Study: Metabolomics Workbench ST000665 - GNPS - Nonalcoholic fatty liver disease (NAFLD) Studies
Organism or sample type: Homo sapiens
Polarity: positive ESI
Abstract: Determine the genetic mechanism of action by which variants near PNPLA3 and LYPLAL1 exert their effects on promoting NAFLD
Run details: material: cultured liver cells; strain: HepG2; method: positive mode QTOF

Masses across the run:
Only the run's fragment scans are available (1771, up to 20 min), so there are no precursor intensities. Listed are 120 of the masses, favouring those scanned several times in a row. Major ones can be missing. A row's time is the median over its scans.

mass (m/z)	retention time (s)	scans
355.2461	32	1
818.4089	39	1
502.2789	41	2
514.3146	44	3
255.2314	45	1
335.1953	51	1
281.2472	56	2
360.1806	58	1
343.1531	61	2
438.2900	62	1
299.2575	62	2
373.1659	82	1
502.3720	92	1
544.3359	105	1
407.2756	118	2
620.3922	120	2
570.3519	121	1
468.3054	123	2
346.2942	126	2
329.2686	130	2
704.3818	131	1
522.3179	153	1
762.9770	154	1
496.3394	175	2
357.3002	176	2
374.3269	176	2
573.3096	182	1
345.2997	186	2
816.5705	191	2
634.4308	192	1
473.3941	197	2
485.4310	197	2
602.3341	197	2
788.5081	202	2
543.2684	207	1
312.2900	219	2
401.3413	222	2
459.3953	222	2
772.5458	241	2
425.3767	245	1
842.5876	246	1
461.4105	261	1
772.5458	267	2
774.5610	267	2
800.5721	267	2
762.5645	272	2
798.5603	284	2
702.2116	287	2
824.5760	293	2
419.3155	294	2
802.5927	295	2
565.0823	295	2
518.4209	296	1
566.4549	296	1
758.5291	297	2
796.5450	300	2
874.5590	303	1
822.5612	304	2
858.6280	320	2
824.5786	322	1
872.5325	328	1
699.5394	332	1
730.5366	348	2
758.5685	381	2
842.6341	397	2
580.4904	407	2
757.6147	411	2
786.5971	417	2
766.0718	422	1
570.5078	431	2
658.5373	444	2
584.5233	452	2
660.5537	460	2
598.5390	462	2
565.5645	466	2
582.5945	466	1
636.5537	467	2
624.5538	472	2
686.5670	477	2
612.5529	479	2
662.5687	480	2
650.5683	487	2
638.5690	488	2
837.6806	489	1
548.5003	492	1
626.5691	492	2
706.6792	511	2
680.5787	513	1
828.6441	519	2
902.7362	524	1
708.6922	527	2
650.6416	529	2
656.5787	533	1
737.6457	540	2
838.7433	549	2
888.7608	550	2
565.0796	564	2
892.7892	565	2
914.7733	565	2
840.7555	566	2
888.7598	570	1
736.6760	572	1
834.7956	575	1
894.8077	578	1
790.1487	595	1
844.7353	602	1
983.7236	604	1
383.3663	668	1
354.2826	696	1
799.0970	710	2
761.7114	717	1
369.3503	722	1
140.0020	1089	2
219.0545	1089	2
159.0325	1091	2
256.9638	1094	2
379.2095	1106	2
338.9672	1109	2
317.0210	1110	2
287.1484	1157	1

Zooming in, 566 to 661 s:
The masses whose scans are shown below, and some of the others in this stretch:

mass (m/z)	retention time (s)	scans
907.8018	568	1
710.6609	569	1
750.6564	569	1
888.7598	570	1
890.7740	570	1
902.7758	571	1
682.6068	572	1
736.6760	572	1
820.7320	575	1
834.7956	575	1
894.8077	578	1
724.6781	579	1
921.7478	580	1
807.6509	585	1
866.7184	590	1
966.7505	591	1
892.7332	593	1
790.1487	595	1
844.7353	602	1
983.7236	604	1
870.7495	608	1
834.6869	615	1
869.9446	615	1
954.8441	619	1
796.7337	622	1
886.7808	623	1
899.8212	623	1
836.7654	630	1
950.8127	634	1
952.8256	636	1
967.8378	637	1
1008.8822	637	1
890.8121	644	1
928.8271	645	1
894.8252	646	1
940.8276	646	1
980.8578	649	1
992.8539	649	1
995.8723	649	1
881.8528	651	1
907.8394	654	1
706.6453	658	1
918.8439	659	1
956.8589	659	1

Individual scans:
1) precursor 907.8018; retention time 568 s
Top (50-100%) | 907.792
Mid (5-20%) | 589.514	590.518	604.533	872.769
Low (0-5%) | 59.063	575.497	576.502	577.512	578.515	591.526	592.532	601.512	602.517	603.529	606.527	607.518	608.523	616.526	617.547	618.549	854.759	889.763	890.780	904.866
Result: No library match. No confident formula. Neutral losses: NH3 to 890.780, H2O + NH3 to 872.769.

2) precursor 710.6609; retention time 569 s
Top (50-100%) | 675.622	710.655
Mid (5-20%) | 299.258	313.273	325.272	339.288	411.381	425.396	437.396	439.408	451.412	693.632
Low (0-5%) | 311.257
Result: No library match. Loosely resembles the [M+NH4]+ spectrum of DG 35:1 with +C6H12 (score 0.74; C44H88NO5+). No confident formula.

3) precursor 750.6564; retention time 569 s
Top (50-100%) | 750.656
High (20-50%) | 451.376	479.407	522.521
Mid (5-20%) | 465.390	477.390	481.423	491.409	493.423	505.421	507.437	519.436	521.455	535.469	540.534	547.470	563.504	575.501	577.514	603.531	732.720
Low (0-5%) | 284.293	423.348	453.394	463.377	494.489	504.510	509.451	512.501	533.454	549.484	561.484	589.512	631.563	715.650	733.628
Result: The ion is C46H88NO6+. Estimated probability 0.99. Likely class: Glycerolipids.
Peaks: 284.293 C18H38NO+; 423.348 C26H47O4+; 451.376 C28H51O4+; 453.394 C28H53O4+; 463.377 C29H51O4+; 479.407 C30H55O4+; 481.423 C30H57O4+; 491.409 C31H55O4+; 493.423 C31H57O4+; 512.501 C32H66NO3+; 521.455 C33H61O4+; 522.521 C34H68NO2+; 533.454 C34H61O4+; 535.469 C34H63O4+; 540.534 C34H70NO3+; 547.470 C35H63O4+; 549.484 C35H65O4+; 561.484 C36H65O4+; 563.504 C36H67O4+; 575.501 C37H67O4+; 603.531 C39H71O4+; 631.563 C41H75O4+; 750.656 C46H88NO6+ precursor

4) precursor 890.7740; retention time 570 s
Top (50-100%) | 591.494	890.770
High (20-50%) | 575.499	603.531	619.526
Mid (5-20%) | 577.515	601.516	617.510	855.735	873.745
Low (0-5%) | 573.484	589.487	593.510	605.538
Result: Ion formula probably C55H102NO7+. What was isolated is the M+2 isotope of that ion.

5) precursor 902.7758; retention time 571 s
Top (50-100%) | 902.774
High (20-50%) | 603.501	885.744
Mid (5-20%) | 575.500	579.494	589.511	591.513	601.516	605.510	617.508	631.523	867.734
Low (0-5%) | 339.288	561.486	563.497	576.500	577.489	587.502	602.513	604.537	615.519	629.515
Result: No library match. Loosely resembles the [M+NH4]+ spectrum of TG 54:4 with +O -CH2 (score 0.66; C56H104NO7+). No confident formula.

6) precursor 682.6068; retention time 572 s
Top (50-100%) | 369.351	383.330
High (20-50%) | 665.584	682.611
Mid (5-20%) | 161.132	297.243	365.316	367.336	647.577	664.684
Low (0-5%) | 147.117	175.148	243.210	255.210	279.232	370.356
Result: [M+NH4]+ of CE 18:2;O, C45H76O3. Estimated probability 0.94.
Peaks: 161.132 C12H17+; 279.232 C18H31O2+; 297.243 C18H33O3+; 367.336 C27H43+; 369.351 C27H45+; 383.330 C27H43O+; 647.577 C45H75O2+ (H2O + NH3 lost); 665.584 C45H77O3+ (NH3 lost); 682.611 C45H80NO3+ precursor

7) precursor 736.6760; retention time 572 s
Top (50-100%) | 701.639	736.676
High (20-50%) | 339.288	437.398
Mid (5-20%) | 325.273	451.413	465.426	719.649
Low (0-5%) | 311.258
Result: diacylglycerol; DG 43:2; C46H86O5; [M+NH4]+. Sum composition; the individual chains are not resolved.
Peaks: 325.273 C20H37O3+; 339.288 C21H39O3+; 437.398 C28H53O3+; 451.413 C29H55O3+; 736.676 C46H90NO5+ precursor

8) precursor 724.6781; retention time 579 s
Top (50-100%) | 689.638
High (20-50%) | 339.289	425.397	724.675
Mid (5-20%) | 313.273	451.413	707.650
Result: The ion is C45H90NO5+. Estimated probability 1.00. Likely class: Glycerolipids.
Peaks: 313.273 C19H37O3+; 339.289 C21H39O3+; 425.397 C27H53O3+; 451.413 C29H55O3+; 724.675 C45H90NO5+ precursor

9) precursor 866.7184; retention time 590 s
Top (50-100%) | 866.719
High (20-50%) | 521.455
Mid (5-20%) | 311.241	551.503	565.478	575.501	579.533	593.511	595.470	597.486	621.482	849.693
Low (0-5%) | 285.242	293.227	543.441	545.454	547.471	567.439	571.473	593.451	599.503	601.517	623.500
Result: [M+NH4]+ of TG 52:7, C55H92O6 (rule-based lipid annotation).
Peaks: 285.242 C17H33O3+; 521.455 C33H61O4+; 543.441 C35H59O4+; 545.454 C35H61O4+; 551.503 C35H67O4+; 571.473 C37H63O4+; 575.501 C37H67O4+; 579.533 C37H71O4+; 593.511 C37H69O5+; 595.470 C39H63O4+; 597.486 C39H65O4+; 599.503 C39H67O4+; 623.500 C41H67O4+; 849.693 C55H93O6+ (NH3 lost); 866.719 C55H96NO6+ precursor

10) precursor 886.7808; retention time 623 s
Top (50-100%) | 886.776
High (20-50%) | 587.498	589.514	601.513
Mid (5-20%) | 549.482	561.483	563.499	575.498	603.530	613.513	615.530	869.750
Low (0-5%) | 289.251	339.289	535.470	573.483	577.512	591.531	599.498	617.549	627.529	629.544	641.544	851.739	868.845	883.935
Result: Ion formula probably C56H102NO6+. What was isolated is the M+2 isotope of that ion.

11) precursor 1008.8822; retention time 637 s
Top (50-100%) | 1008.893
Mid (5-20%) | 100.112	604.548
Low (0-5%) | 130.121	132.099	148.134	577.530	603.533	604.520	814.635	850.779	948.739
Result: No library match. No confident formula. By mass alone: 148.134 C7H18NO2+, 100.112 C6H14N+.

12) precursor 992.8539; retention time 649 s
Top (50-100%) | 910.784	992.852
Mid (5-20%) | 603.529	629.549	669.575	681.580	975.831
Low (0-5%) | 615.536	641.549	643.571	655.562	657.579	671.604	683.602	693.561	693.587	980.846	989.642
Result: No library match. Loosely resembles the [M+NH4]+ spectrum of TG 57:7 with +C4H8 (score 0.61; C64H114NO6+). No confident formula. Neutral losses: NH3 to 975.831.

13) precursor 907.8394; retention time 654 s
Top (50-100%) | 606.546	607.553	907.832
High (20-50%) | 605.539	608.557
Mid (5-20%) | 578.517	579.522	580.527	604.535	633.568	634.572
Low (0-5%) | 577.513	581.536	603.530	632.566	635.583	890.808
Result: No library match. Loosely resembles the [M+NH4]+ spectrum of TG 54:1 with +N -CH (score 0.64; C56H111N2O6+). No confident formula.

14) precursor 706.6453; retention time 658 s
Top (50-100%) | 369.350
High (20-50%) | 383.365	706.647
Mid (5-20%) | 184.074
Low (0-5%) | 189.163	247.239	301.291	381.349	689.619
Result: CE 21:3, C48H80O2, [M+NH4]+; cholesteryl ester by its class-specific fragments. Double-bond position and branching are not determined.
Peaks: 369.350 C27H45+; 383.365 C28H47+; 706.647 C48H84NO2+ precursor

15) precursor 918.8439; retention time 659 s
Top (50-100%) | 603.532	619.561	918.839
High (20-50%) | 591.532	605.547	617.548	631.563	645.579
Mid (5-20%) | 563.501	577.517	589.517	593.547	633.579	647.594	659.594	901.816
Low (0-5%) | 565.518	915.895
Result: triacylglycerol; TG 55:2; C58H108O6; [M+NH4]+.
Peaks: 563.501 C36H67O4+; 577.517 C37H69O4+; 589.517 C38H69O4+; 591.532 C38H71O4+; 593.547 C38H73O4+; 603.532 C39H71O4+; 605.547 C39H73O4+; 617.548 C40H73O4+; 631.563 C41H75O4+; 633.579 C41H77O4+; 645.579 C42H77O4+; 647.594 C42H79O4+; 659.594 C43H79O4+; 901.816 C58H109O6+ (NH3 lost); 918.839 C58H112NO6+ precursor

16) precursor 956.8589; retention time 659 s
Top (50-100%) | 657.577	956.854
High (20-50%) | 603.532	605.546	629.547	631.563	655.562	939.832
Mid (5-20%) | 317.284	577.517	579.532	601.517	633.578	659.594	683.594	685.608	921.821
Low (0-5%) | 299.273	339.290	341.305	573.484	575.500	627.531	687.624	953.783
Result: [M+NH4]+ of TG 58:4, C61H110O6 (rule-based lipid annotation). Only the total of carbons and double bonds is known.
Peaks: 299.273 C22H35+; 317.284 C22H37O+; 339.290 C21H39O3+; 341.305 C21H41O3+; 573.484 C37H65O4+; 575.500 C37H67O4+; 577.517 C37H69O4+; 579.532 C37H71O4+; 601.517 C39H69O4+; 603.532 C39H71O4+; 605.546 C39H73O4+; 627.531 C41H71O4+; 629.547 C41H73O4+; 631.563 C41H75O4+; 633.578 C41H77O4+; 655.562 C43H75O4+; 659.594 C43H79O4+; 683.594 C45H79O4+; 687.624 C45H83O4+; 939.832 C61H111O6+ (NH3 lost); 956.854 C61H114NO6+ precursor

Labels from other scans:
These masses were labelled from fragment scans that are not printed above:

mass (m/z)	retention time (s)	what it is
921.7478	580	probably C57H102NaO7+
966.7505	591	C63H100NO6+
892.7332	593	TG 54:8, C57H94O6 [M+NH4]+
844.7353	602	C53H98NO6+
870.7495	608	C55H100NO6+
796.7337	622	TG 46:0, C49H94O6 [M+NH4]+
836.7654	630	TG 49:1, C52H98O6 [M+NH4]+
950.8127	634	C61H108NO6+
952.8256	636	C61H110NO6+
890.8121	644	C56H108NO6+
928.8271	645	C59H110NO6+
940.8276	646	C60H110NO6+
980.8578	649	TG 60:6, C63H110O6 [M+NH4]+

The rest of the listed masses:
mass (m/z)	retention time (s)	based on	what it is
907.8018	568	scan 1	unassigned
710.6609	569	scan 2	unassigned
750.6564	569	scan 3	C46H88NO6+
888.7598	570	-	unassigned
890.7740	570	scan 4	perhaps an isotope peak of C55H102NO7+
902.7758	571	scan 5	unassigned
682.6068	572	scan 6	CE 18:2;O, C45H76O3 [M+NH4]+
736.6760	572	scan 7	DG 43:2, C46H86O5 [M+NH4]+
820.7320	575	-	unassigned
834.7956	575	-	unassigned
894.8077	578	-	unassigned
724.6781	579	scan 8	C45H90NO5+
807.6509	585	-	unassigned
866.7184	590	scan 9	TG 52:7, C55H92O6 [M+NH4]+
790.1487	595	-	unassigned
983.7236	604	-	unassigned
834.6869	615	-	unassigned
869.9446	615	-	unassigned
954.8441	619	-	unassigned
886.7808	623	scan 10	perhaps an isotope peak of C56H102NO6+
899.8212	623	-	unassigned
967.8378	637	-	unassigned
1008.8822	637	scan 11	unassigned
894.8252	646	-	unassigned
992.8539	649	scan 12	unassigned
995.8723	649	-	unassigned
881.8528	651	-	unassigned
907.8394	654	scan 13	unassigned
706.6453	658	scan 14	CE 21:3, C48H80O2 [M+NH4]+
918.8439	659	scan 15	TG 55:2, C58H108O6 [M+NH4]+
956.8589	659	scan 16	TG 58:4, C61H110O6 [M+NH4]+